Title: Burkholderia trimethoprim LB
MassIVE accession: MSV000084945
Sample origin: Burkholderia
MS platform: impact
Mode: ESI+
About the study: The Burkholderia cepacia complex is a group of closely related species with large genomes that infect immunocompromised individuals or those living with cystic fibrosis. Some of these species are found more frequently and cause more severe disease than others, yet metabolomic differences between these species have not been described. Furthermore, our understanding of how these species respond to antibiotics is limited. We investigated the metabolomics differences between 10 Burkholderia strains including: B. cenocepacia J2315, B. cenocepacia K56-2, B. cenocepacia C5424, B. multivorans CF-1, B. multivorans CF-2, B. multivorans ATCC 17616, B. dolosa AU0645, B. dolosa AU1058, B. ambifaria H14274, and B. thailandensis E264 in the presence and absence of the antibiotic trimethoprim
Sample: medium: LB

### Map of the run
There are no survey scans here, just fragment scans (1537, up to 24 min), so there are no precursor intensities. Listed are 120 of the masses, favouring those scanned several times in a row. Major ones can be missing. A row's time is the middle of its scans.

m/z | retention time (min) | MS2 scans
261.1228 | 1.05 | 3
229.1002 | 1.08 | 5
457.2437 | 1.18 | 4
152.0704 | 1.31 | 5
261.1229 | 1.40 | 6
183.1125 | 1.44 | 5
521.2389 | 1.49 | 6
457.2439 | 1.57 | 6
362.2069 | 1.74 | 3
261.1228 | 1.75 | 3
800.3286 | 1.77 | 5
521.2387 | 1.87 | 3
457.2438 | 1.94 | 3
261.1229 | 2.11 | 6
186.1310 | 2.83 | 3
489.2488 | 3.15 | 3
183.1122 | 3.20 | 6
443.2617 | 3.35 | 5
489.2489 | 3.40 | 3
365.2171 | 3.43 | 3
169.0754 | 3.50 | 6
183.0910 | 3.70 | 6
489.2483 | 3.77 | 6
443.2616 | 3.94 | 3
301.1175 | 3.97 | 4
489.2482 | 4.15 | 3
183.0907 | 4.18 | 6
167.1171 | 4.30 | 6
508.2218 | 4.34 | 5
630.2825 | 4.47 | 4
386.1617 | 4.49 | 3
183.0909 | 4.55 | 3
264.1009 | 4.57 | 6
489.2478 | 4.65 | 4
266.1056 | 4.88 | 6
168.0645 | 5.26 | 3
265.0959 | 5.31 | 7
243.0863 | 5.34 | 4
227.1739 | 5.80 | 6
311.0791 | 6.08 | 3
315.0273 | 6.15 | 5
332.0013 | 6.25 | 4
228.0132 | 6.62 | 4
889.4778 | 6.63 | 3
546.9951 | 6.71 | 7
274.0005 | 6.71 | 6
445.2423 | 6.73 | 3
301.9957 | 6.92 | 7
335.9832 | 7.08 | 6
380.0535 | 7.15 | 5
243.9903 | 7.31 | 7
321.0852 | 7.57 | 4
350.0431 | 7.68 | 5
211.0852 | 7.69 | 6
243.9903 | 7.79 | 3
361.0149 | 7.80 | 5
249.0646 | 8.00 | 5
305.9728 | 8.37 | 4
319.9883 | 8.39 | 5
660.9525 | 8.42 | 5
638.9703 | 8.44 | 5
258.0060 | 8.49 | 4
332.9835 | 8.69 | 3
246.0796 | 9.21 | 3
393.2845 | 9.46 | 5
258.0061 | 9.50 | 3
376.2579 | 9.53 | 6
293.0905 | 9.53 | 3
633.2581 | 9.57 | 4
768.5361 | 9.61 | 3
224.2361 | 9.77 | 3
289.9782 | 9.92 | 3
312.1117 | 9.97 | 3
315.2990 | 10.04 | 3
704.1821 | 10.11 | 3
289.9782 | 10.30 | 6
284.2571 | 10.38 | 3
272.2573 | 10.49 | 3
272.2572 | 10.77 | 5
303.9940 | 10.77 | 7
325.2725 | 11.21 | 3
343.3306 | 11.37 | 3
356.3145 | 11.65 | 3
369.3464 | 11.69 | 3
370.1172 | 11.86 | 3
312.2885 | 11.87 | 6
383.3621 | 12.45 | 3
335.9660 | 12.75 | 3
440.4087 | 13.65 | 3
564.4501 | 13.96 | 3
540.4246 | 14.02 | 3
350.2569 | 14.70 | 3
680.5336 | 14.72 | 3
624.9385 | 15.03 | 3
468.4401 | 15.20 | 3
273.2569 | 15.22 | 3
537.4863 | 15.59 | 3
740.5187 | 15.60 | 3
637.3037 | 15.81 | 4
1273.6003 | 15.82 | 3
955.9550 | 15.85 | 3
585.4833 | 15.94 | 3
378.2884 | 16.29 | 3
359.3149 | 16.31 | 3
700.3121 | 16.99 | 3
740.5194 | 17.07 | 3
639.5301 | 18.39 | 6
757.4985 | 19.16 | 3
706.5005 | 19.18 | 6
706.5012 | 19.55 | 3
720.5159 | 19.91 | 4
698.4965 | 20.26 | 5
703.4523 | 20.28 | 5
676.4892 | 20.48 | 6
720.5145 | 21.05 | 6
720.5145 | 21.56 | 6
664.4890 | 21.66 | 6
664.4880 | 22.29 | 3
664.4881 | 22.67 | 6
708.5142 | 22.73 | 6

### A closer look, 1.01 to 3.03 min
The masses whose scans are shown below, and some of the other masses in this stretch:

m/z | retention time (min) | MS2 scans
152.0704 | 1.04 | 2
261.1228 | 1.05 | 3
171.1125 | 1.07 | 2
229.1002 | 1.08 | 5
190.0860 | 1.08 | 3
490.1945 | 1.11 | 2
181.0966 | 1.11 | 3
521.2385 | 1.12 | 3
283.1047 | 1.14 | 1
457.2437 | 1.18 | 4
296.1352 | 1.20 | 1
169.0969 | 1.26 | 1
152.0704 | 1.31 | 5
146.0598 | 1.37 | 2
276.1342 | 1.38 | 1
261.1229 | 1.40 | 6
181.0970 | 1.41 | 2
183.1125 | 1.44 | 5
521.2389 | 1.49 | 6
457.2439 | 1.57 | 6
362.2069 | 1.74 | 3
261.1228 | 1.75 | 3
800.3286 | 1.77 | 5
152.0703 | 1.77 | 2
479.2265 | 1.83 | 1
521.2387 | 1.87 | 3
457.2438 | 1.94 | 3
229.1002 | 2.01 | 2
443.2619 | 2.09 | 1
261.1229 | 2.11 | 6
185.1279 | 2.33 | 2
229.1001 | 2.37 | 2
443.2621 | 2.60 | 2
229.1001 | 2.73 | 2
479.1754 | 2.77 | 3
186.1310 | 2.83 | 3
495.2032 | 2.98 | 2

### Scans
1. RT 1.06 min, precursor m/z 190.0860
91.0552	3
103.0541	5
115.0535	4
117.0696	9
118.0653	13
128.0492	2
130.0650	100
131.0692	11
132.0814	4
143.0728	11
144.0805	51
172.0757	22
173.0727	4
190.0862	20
C11H12NO2+; most likely C11H11NO2 as [M+H]+. No structure assigned. Likely class: Indoles and derivatives.
Candidates for C11H11NO2 [M+H]+, with the chance of each:
2-hydroxy-3-(1H-indol-3-yl)propanal, O=CC(O)Cc1c[nH]c2ccccc12 (0.25)
2-hydroxy-3-(1H-indol-2-yl)propanal, O=CC(O)Cc1cc2ccccc2[nH]1 (0.05)
none of these (0.70)

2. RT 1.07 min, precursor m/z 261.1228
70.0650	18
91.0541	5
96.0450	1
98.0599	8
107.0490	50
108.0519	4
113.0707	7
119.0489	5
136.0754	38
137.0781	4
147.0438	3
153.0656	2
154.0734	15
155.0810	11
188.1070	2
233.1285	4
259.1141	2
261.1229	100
Putatively cyclo(tyrosyl-prolyl) (C14H16N2O3, [M+H]+): O=C1C(Cc2ccc(O)cc2)N=C(O)C2CCCN12

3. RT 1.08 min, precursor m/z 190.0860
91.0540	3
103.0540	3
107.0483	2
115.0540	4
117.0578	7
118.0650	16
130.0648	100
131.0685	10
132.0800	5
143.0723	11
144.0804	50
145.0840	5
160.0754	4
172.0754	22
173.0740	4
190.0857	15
Level 3: related to the [M+H]+ ion of Indolelactic acid, O=C(O)C(O)Cc1c[nH]c2ccccc12, with -O (-15.9949 Da). Formula C11H11NO2, [M+H]+. Most simply one oxygen fewer (a deoxy form), position undetermined. The formula is firmer than the structure.

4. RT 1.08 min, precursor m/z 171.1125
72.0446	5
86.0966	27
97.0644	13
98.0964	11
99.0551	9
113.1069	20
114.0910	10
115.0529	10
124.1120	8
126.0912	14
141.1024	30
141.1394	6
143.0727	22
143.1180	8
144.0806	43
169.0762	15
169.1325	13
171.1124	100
Losses from the precursor: CO to 143.1180, CH2O to 141.1024, CH3NO to 126.0912. C8H15N2O2+; most likely C8H14N2O2 as [M+H]+. No structure assigned.
Candidates for C8H14N2O2 [M+H]+, with the chance of each:
3-(2-methylpropyl)piperazine-2,5-dione, CC(C)CC1NC(=O)CNC1=O (0.30)
CCC(C)C1NC(=O)CNC1=O (0.09)
5,5-diethyl-1,3-diazinane-4,6-dione, CCC1(CC)C(=O)NCNC1=O (0.07)
2-methyl-5-propan-2-yl-2,5-dihydropyrazine-3,6-diol, CC1N=C(O)C(C(C)C)N=C1O (0.04)
1-methyl-6-propan-2-ylpiperazine-2,5-dione, CC(C)C1C(=O)NCC(=O)N1C (0.03)
none of these (0.47)

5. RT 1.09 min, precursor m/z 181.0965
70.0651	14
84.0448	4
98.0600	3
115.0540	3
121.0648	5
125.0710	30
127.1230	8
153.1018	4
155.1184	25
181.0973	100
Ion formula C9H13N2O2+; adduct and structure open. May be an in-source fragment.

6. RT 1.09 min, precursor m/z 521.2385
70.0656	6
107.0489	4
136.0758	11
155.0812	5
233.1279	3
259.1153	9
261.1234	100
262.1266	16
Comes out with scan 2, and the two masses fit one molecule, C14H16N2O3, as [M+H]+ there and [2M+H]+ here. The ion is then C28H33N4O6+.

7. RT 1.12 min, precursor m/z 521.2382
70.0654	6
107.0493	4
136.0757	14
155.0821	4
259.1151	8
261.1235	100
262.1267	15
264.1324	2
Appears at about the same time as scan 2, and the two masses fit one molecule, C14H16N2O3, as [M+H]+ there and [2M+H]+ here. The ion is then C28H33N4O6+.

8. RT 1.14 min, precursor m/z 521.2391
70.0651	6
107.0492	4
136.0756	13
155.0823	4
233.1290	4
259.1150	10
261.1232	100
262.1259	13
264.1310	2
Elutes with scan 2, and the two masses fit one molecule, C14H16N2O3, as [M+H]+ there and [2M+H]+ here. So this ion is probably C28H33N4O6+.

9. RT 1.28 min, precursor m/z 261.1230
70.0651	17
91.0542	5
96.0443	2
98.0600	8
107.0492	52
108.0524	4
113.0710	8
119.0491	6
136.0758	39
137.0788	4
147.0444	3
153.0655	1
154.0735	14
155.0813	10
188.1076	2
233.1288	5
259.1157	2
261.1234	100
Neutral formula C14H16N2O3 ([M+H]+); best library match cyclo(tyrosyl-prolyl), SMILES O=C1C(Cc2ccc(O)cc2)N=C(O)C2CCCN12. Class: Carboxylic acids and derivatives.

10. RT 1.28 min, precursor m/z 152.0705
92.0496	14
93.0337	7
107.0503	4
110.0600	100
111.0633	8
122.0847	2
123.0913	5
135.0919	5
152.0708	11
Level 2: Acetaminophen | C8H9NO2 | [M+H]+ | CC(=O)Nc1ccc(O)cc1 Ambiguous: 3-Acetamidophenol (CC(=O)Nc1cccc(O)c1) fits too.

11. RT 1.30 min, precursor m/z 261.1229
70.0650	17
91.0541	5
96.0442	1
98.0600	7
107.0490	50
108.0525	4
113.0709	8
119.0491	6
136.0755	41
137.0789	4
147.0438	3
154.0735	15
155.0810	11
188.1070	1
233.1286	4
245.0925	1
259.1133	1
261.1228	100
Neutral formula C14H16N2O3 ([M+H]+); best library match cyclo(tyrosyl-prolyl), SMILES O=C1C(Cc2ccc(O)cc2)N=C(O)C2CCCN12.

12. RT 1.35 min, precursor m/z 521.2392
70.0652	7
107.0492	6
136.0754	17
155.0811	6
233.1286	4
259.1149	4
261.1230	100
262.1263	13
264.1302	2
Ion formula C28H33N4O6+; adduct and structure open.

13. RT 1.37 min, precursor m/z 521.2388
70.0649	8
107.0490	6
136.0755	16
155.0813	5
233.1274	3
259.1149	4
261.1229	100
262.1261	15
Ion formula C28H33N4O6+; adduct and structure open. Likely class: Carboxylic acids and derivatives.

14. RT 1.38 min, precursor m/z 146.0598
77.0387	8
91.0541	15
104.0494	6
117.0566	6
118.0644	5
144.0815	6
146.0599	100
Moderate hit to 4-Hydroxyquinoline, O=c1cc[nH]c2ccccc12; C9H7NO as [M+H]+. The formula is firmer than the structure.

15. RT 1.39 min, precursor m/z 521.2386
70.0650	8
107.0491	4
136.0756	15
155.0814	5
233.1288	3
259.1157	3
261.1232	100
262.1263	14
Ion formula C28H33N4O6+; adduct and structure open. Likely class: Carboxylic acids and derivatives.

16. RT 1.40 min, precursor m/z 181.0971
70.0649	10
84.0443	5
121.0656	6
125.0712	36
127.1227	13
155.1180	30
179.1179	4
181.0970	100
Ion formula C9H13N2O2+; adduct and structure open.

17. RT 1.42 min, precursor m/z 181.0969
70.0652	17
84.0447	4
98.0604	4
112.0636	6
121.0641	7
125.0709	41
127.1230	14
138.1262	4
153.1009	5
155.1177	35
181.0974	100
Ion formula C9H13N2O2+; adduct and structure open.

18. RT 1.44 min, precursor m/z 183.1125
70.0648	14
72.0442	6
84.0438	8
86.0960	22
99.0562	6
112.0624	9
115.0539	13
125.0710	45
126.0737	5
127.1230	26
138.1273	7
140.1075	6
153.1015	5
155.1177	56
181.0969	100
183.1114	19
Losses from the precursor: CO to 155.1177. C9H15N2O2+; most likely C9H14N2O2 as [M+H]+. No structure assigned.

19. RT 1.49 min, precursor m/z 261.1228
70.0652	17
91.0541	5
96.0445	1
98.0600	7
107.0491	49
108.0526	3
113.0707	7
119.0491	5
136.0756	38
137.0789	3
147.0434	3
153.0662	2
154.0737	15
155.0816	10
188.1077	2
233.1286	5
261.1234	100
C14H16N2O3, seen as [M+H]+. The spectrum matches cyclo(tyrosyl-prolyl), O=C1C(Cc2ccc(O)cc2)N=C(O)C2CCCN12 (MSI level 2). Class: Carboxylic acids and derivatives.

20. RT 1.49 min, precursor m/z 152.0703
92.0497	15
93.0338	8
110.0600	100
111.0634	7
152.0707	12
C8H9NO2, seen as [M+H]+. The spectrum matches Acetaminophen, N(C(C)=O)c1ccc(O)cc1 (MSI level 2). Could also be 3-Acetamidophenol (CC(=O)Nc1cccc(O)c1).

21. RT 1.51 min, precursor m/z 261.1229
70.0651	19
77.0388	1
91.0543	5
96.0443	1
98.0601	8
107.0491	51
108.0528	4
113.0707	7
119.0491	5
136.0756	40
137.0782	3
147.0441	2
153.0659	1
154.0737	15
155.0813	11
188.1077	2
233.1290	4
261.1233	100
[M+H]+ of cyclo(tyrosyl-prolyl) (C14H16N2O3); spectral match. c1(O)ccc(CC2N=C(O)C3CCCN3C2=O)cc1. Belongs to Carboxylic acids and derivatives.

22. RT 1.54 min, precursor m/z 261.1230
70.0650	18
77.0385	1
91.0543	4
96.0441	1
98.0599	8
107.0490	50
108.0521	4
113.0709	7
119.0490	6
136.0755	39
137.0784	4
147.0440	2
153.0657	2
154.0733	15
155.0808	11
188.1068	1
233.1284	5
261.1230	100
cyclo(tyrosyl-prolyl), C14H16N2O3, [M+H]+, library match (level 2). SMILES O=C1C(Cc2ccc(O)cc2)N=C(O)C2CCCN12 No standard was run, so an isomer is possible.

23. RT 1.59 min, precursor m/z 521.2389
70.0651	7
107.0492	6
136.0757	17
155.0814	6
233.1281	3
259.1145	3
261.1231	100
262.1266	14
Ion formula C28H33N4O6+; adduct and structure open. Likely class: Carboxylic acids and derivatives.

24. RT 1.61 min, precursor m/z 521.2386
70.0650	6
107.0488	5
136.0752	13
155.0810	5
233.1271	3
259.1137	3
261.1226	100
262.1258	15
Ion formula C28H33N4O6+; adduct and structure open. Likely class: Carboxylic acids and derivatives.

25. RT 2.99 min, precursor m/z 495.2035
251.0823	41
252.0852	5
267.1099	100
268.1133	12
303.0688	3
Best ion formula, uncertain: C20H32N4NaO9+. Another ion of the same compound would help confirm this.

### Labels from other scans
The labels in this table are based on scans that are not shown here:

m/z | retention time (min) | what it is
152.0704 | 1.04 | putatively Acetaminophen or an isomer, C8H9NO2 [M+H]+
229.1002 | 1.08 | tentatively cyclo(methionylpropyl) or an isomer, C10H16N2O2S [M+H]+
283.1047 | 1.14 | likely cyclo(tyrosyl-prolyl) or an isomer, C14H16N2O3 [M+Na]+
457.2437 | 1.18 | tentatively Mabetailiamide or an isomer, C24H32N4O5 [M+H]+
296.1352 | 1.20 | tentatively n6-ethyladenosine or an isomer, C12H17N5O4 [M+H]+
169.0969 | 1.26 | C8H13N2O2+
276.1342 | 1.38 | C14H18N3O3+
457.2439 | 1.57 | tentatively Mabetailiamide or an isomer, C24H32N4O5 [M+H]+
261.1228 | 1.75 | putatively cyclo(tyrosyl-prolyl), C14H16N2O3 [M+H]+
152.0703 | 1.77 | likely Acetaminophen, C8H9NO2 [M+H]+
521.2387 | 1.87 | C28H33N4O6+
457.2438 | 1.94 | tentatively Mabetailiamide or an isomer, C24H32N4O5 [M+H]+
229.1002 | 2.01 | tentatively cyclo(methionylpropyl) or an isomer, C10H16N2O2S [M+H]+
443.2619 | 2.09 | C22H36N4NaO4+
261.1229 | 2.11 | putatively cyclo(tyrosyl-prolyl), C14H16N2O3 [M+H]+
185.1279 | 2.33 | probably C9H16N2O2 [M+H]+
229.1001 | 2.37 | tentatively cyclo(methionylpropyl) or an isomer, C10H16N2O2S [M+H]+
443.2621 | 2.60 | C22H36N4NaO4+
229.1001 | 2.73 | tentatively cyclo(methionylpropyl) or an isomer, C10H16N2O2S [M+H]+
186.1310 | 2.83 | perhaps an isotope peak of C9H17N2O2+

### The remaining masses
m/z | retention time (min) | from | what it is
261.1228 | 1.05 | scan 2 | putatively cyclo(tyrosyl-prolyl), C14H16N2O3 [M+H]+
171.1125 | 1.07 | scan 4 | probably C8H14N2O2 [M+H]+
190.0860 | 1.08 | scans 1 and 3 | probably C11H11NO2 [M+H]+
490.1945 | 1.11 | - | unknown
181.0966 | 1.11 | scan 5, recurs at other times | C9H13N2O2+ (perhaps background, or a peak's tail)
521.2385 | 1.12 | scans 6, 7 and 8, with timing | probably [2M+H]+ of the molecule that gives 261.1228 (putatively cyclo(tyrosyl-prolyl))
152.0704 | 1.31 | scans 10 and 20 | putatively Acetaminophen or an isomer, C8H9NO2 [M+H]+
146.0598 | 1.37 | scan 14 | tentatively 4-Hydroxyquinoline or an isomer, C9H7NO [M+H]+
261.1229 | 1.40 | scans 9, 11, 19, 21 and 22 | putatively cyclo(tyrosyl-prolyl), C14H16N2O3 [M+H]+
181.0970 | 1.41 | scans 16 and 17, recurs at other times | C9H13N2O2+ (perhaps background, or a peak's tail)
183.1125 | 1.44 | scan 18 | probably C9H14N2O2 [M+H]+
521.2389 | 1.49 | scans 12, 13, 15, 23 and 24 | C28H33N4O6+
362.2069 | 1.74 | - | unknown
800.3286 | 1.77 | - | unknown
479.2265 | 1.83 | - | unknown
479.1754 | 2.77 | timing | probably [2M+Na]+ of the molecule that gives 229.1001 (tentatively cyclo(methionylpropyl) or an isomer)
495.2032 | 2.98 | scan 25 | tentatively C20H32N4NaO9+

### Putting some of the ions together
- At 1.05 min, 2 masses probably come from one molecule, putatively cyclo(tyrosyl-prolyl) (C14H16N2O3): 261.1228 [M+H]+ and 521.2385 [2M+H]+.
- At 2.73 min, 2 masses probably come from one molecule, tentatively cyclo(methionylpropyl) or an isomer (C10H16N2O2S): 229.1001 [M+H]+ and 479.1754 [2M+Na]+.